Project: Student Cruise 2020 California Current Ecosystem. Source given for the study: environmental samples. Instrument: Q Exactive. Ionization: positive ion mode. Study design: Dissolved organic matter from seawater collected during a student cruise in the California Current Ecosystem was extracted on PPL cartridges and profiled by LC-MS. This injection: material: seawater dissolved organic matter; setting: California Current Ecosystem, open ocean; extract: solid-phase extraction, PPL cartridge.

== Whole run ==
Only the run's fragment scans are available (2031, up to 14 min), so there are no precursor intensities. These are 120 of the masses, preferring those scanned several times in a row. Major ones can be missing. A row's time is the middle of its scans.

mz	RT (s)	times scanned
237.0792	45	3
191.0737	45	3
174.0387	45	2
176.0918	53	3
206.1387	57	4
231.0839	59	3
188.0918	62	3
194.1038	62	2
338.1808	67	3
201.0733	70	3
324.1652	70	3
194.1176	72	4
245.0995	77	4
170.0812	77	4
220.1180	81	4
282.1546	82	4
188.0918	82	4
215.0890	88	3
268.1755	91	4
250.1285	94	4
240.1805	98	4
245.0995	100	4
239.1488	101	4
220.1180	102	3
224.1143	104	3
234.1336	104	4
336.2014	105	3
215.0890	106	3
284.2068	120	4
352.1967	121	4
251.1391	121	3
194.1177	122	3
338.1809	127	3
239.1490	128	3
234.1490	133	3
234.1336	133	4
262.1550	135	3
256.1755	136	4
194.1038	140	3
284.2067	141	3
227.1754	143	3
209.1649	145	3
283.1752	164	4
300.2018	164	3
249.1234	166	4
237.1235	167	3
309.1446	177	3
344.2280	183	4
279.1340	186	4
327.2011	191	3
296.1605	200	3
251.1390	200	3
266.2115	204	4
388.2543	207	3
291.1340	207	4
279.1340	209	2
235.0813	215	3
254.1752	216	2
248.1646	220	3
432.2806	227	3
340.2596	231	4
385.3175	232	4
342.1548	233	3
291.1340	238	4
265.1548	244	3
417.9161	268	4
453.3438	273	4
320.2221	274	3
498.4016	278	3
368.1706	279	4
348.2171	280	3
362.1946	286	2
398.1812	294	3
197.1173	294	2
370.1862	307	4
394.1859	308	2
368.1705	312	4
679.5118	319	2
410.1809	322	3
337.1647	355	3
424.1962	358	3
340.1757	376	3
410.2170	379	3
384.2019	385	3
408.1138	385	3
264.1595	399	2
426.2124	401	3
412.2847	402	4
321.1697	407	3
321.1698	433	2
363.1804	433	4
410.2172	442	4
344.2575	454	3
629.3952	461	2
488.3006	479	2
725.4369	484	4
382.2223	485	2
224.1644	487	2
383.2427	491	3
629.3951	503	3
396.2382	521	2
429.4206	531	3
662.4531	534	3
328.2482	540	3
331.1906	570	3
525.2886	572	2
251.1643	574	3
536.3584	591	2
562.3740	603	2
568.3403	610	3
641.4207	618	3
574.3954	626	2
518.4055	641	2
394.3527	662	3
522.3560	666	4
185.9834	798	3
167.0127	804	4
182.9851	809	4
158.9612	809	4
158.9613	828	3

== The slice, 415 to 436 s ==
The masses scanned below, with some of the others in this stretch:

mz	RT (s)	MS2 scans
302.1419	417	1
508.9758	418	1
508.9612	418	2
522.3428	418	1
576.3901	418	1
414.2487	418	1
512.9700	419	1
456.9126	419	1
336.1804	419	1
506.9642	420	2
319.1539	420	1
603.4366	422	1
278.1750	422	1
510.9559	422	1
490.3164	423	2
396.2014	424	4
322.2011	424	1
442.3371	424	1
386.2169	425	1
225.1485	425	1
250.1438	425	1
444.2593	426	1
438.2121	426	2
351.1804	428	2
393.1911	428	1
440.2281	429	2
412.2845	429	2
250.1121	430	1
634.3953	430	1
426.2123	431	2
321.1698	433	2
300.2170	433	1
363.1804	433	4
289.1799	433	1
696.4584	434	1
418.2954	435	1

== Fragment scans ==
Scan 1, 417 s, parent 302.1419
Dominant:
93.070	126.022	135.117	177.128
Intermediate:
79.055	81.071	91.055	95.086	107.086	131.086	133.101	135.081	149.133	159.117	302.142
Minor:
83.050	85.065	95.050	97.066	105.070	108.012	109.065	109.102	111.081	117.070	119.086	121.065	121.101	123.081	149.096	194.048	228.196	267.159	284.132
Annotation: Level 3: related to FA 18:3 amide of taurine, with -C6H12 (-84.0939 Da). Likely C14H23NO4S, observed as [M+H]+. The formula is firmer than the structure.
Peak formulas, by exact mass:
  m/z 302.142 C14H24NO4S+ (precursor)
  m/z 177.128 C12H17O+
  m/z 159.117 C12H15+
  m/z 149.133 C11H17+
  m/z 135.117 C10H15+
  m/z 131.086 C10H11+
  m/z 126.022 C2H8NO3S+
  m/z 121.101 C9H13+
  m/z 121.065 C8H9O+
  m/z 119.086 C9H11+
  m/z 117.070 C9H9+
  m/z 109.102 C8H13+
  m/z 108.012 C2H6NO2S+
  m/z 107.086 C8H11+
  m/z 105.070 C8H9+
  m/z 95.086 C7H11+
  m/z 93.070 C7H9+
  m/z 81.071 C6H9+
  m/z 79.055 C6H7+

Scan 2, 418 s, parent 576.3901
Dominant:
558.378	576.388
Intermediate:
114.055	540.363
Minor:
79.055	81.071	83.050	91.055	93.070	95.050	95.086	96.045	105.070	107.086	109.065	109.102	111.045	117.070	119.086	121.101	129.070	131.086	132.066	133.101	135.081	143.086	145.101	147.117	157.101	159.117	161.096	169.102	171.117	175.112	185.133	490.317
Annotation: Small ions: 145.101 C11H13+, 131.086 C10H11+, 119.086 C9H11+, 114.055 C5H8NO2+, 105.070 C8H9+, 93.070 C7H9+.

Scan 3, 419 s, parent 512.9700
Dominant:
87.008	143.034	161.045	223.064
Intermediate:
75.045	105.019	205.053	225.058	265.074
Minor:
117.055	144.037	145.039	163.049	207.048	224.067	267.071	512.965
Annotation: Small ions: 105.019 C3H5O4+, 87.008 C3H3O3+, 75.045 C3H7O2+.

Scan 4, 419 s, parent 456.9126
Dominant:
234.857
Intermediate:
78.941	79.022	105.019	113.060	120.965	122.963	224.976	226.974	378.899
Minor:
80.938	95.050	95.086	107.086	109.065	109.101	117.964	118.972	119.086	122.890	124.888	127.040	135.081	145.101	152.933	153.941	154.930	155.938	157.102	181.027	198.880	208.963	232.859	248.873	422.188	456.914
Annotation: Reads as inorganic or metal-containing ion.

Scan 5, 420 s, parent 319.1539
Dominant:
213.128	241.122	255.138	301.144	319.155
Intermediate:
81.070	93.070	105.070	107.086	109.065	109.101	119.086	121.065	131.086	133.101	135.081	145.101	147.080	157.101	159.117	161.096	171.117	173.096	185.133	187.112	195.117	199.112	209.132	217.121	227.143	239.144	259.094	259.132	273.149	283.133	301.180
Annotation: Likely formula C18H22O5 ([M+H]+, ion C18H23O5+).
Peak formulas, by exact mass:
  m/z 319.155 C18H23O5+ (precursor)
  m/z 301.144 C18H21O4+ (loss of H2O)
  m/z 283.133 C18H19O3+ (loss of 2 H2O)
  m/z 273.149 C17H21O3+ (loss of CH2O2)
  m/z 255.138 C17H19O2+ (loss of CH2O2 + H2O)
  m/z 239.144 C17H19O+ (loss of CH4O4)
  m/z 227.143 C16H19O+ (loss of C2H4O4)
  m/z 213.128 C15H17O+
  m/z 199.112 C14H15O+
  m/z 195.117 C15H15+
  m/z 187.112 C13H15O+
  m/z 185.133 C14H17+
  m/z 173.096 C12H13O+
  m/z 171.117 C13H15+
  m/z 161.096 C11H13O+
  m/z 159.117 C12H15+
  m/z 157.101 C12H13+
  m/z 147.080 C10H11O+
  m/z 145.101 C11H13+
  m/z 135.081 C9H11O+
  m/z 131.086 C10H11+
  m/z 121.065 C8H9O+
  m/z 119.086 C9H11+
  m/z 109.101 C8H13+
  m/z 109.065 C7H9O+
  m/z 107.086 C8H11+
  m/z 105.070 C8H9+
  m/z 93.070 C7H9+
  m/z 81.070 C6H9+

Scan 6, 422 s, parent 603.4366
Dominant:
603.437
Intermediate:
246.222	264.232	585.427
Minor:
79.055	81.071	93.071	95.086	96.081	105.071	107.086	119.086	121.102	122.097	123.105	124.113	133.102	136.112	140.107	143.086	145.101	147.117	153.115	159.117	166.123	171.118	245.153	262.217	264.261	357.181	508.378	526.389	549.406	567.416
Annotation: Composition C35H59N2O6+; not identified further.
Peak formulas, by exact mass:
  m/z 603.437 C35H59N2O6+ (precursor)
  m/z 585.427 C35H57N2O5+ (loss of H2O)
  m/z 567.416 C35H55N2O4+ (loss of 2 H2O)
  m/z 264.232 C17H30NO+
  m/z 262.217 C17H28NO+
  m/z 246.222 C17H28N+
  m/z 171.118 C13H15+
  m/z 166.123 C10H16NO+
  m/z 140.107 C8H14NO+
  m/z 119.086 C9H11+
  m/z 105.071 C8H9+
  m/z 96.081 C6H10N+

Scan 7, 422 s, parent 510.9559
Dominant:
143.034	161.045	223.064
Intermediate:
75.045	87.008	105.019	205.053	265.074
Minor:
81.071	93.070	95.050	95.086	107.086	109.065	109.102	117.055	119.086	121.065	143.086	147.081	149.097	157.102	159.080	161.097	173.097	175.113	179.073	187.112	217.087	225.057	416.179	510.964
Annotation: Small ions: 105.019 C3H5O4+, 87.008 C3H3O3+, 75.045 C3H7O2+.

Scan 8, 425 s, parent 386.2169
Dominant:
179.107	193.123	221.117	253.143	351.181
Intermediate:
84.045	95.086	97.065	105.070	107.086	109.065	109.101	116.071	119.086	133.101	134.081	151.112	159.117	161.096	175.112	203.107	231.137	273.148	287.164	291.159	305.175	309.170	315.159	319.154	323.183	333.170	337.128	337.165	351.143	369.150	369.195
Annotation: Composition C19H32NO7+; not identified further.
Peak formulas, by exact mass:
  m/z 351.181 C19H27O6+ (loss of H2O + NH3)
  m/z 337.165 C18H25O6+
  m/z 319.154 C18H23O5+
  m/z 309.170 C17H25O5+ (loss of C2H7NO2)
  m/z 305.175 C18H25O4+
  m/z 287.164 C18H23O3+
  m/z 253.143 C14H21O4+
  m/z 221.117 C13H17O3+
  m/z 203.107 C13H15O2+
  m/z 193.123 C12H17O2+
  m/z 179.107 C11H15O2+
  m/z 175.112 C12H15O+
  m/z 161.096 C11H13O+
  m/z 159.117 C12H15+
  m/z 151.112 C10H15O+
  m/z 134.081 C5H12NO3+
  m/z 119.086 C9H11+
  m/z 116.071 C5H10NO2+
  m/z 109.101 C8H13+
  m/z 109.065 C7H9O+
  m/z 107.086 C8H11+
  m/z 105.070 C8H9+
  m/z 97.065 C6H9O+
  m/z 95.086 C7H11+
  m/z 84.045 C4H6NO+

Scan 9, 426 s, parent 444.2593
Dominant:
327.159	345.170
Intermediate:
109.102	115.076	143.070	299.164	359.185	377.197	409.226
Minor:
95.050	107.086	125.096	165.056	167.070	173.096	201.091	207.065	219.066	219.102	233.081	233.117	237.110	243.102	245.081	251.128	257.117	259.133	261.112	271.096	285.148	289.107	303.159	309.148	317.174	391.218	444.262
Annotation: Likely formula C22H34O8 ([M+NH4]+, ion C22H38NO8+).
Peak formulas, by exact mass:
  m/z 444.262 C22H38NO8+ (precursor)
  m/z 377.197 C21H29O6+
  m/z 359.185 C21H27O5+
  m/z 345.170 C20H25O5+
  m/z 327.159 C20H23O4+
  m/z 243.102 C15H15O3+
  m/z 219.066 C12H11O4+
  m/z 207.065 C11H11O4+
  m/z 173.096 C12H13O+
  m/z 167.070 C9H11O3+
  m/z 143.070 C7H11O3+
  m/z 125.096 C8H13O+
  m/z 115.076 C6H11O2+
  m/z 109.102 C8H13+
  m/z 95.050 C6H7O+

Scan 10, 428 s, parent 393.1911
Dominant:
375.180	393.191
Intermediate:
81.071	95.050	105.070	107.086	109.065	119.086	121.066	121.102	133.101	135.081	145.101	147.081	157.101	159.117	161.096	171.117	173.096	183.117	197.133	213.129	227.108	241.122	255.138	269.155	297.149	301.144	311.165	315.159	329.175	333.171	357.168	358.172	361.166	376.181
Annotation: Likely formula C21H28O7 ([M+H]+, ion C21H29O7+).
Peak formulas, by exact mass:
  m/z 393.191 C21H29O7+ (precursor)
  m/z 361.166 C20H25O6+ (loss of CH4O)
  m/z 333.171 C19H25O5+ (loss of C2H4O2)
  m/z 329.175 C20H25O4+ (loss of CH2O2 + H2O)
  m/z 315.159 C19H23O4+ (loss of C2H6O3)
  m/z 311.165 C20H23O3+
  m/z 301.144 C18H21O4+ (loss of C3H8O3)
  m/z 297.149 C19H21O3+
  m/z 269.155 C18H21O2+
  m/z 255.138 C17H19O2+
  m/z 241.122 C16H17O2+
  m/z 227.108 C15H15O2+
  m/z 213.129 C15H17O+
  m/z 197.133 C15H17+
  m/z 183.117 C14H15+
  m/z 173.096 C12H13O+
  m/z 171.117 C13H15+
  m/z 161.096 C11H13O+
  m/z 159.117 C12H15+
  m/z 157.101 C12H13+
  m/z 147.081 C10H11O+
  m/z 145.101 C11H13+
  m/z 135.081 C9H11O+
  m/z 121.102 C9H13+
  m/z 121.066 C8H9O+
  m/z 119.086 C9H11+
  m/z 109.065 C7H9O+
  m/z 107.086 C8H11+
  m/z 105.070 C8H9+
  m/z 95.050 C6H7O+
  m/z 81.071 C6H9+

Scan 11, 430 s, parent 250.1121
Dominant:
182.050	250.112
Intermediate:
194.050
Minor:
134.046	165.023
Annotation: [M+H]+ of C11H15N5S; best candidate, uncertain: N-(3-methylbut-2-enyl)-2-methylsulfanyl-7H-purin-6-amine, CSc1nc(NCC=C(C)C)c2[nH]cnc2n1.
Structure candidates for C11H15N5S [M+H]+, most likely first:
  N-(3-methylbut-2-enyl)-2-methylsulfanyl-7H-purin-6-amine, CSc1nc(NCC=C(C)C)c2[nH]cnc2n1, p=61%
  not listed, p=39%
Peak formulas, by exact mass:
  m/z 250.112 C11H16N5S+ (precursor)
  m/z 194.050 C7H8N5S+ (loss of C4H8)
  m/z 182.050 C6H8N5S+ (loss of C5H8)
  m/z 134.046 C5H4N5+

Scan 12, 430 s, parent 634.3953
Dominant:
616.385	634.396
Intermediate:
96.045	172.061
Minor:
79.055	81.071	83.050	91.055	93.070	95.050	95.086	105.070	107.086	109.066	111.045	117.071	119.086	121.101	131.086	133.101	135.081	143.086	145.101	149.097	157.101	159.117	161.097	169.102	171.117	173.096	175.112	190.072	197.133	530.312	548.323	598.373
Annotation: Composition C35H56NO9+; not identified further.
Peak formulas, by exact mass:
  m/z 634.396 C35H56NO9+ (precursor)
  m/z 616.385 C35H54NO8+ (loss of H2O)
  m/z 548.323 C30H46NO8+ (loss of C5H10O)
  m/z 172.061 C7H10NO4+
  m/z 159.117 C12H15+
  m/z 157.101 C12H13+
  m/z 145.101 C11H13+
  m/z 131.086 C10H11+
  m/z 121.101 C9H13+
  m/z 119.086 C9H11+
  m/z 107.086 C8H11+
  m/z 105.070 C8H9+
  m/z 96.045 C5H6NO+
  m/z 95.086 C7H11+
  m/z 95.050 C6H7O+
  m/z 93.070 C7H9+
  m/z 91.055 C7H7+
  m/z 81.071 C6H9+
  m/z 79.055 C6H7+

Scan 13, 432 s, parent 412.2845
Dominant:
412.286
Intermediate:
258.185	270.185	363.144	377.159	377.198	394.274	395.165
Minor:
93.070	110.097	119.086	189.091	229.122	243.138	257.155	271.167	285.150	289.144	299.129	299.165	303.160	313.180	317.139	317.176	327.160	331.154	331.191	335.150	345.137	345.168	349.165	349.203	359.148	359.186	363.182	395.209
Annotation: Composition C26H38NO3+; not identified further. This scan alone may not settle the call.

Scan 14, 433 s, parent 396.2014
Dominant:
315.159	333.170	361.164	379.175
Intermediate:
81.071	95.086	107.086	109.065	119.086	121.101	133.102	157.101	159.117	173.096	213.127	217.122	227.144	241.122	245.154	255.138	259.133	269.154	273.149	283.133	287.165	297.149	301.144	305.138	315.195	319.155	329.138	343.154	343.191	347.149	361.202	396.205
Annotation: Likely formula C20H26O7 ([M+NH4]+, ion C20H30NO7+).
Peak formulas, by exact mass:
  m/z 396.205 C20H30NO7+ (precursor)
  m/z 347.149 C19H23O6+
  m/z 319.155 C18H23O5+ (loss of C2H7NO2)
  m/z 315.159 C19H23O4+
  m/z 305.138 C17H21O5+ (loss of C3H9NO2)
  m/z 301.144 C18H21O4+
  m/z 297.149 C19H21O3+
  m/z 287.165 C18H23O3+
  m/z 283.133 C18H19O3+
  m/z 273.149 C17H21O3+
  m/z 269.154 C18H21O2+
  m/z 259.133 C16H19O3+
  m/z 255.138 C17H19O2+
  m/z 245.154 C16H21O2+
  m/z 227.144 C16H19O+
  m/z 217.122 C14H17O2+
  m/z 213.127 C15H17O+
  m/z 173.096 C12H13O+
  m/z 159.117 C12H15+
  m/z 157.101 C12H13+
  m/z 121.101 C9H13+
  m/z 119.086 C9H11+
  m/z 109.065 C7H9O+
  m/z 107.086 C8H11+
  m/z 95.086 C7H11+
  m/z 81.071 C6H9+

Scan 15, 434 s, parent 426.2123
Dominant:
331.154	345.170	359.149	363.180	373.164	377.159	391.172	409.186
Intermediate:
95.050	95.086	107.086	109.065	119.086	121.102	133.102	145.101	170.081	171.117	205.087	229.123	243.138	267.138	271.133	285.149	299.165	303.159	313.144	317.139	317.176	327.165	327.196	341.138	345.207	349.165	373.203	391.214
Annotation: Likely formula C21H28O8 ([M+NH4]+, ion C21H32NO8+).
Peak formulas, by exact mass:
  m/z 409.186 C21H29O8+ (loss of NH3)
  m/z 349.165 C19H25O6+ (loss of C2H7NO2)
  m/z 345.170 C20H25O5+
  m/z 331.154 C19H23O5+
  m/z 317.176 C19H25O4+
  m/z 317.139 C18H21O5+
  m/z 313.144 C19H21O4+
  m/z 303.159 C18H23O4+
  m/z 299.165 C19H23O3+
  m/z 285.149 C18H21O3+
  m/z 229.123 C15H17O2+
  m/z 205.087 C12H13O3+
  m/z 171.117 C13H15+
  m/z 170.081 C8H12NO3+
  m/z 145.101 C11H13+
  m/z 121.102 C9H13+
  m/z 119.086 C9H11+
  m/z 109.065 C7H9O+
  m/z 107.086 C8H11+
  m/z 95.086 C7H11+
  m/z 95.050 C6H7O+

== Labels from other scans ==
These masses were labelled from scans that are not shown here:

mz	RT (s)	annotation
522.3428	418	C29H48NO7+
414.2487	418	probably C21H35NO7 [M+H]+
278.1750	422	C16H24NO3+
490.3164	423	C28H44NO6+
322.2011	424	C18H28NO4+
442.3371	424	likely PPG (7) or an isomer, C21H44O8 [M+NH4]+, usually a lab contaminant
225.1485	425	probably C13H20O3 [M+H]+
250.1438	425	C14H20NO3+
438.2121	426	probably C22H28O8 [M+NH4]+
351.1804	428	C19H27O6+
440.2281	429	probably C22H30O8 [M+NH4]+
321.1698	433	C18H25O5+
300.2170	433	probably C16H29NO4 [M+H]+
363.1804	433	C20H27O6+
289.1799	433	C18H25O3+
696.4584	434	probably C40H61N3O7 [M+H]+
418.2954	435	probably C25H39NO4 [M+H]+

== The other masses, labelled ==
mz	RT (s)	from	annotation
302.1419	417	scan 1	probably C14H23NO4S [M+H]+
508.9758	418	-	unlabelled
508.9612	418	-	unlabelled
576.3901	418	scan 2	unlabelled
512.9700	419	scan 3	unlabelled
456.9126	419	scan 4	probably an inorganic or metal-containing ion
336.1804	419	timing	probably [M+NH4]+ of the molecule that gives 319.1539 (C18H22O5)
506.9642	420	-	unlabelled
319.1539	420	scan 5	probably C18H22O5 [M+H]+
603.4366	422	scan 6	C35H59N2O6+
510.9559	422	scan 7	unlabelled
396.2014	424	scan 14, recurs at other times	probably C20H26O7 [M+NH4]+ (perhaps background, or a peak's tail)
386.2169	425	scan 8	C19H32NO7+
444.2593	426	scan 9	probably C22H34O8 [M+NH4]+
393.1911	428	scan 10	probably C21H28O7 [M+H]+
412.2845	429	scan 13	probably C26H38NO3+
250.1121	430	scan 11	tentatively N-(3-methylbut-2-enyl)-2-methylsulfanyl-7H-purin-6-amine, C11H15N5S [M+H]+
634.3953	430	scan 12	C35H56NO9+
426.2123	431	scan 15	probably C21H28O8 [M+NH4]+

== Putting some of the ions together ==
- At 420 s, 2 masses probably come from one molecule, C18H22O5: 319.1539 [M+H]+ and 336.1804 [M+NH4]+.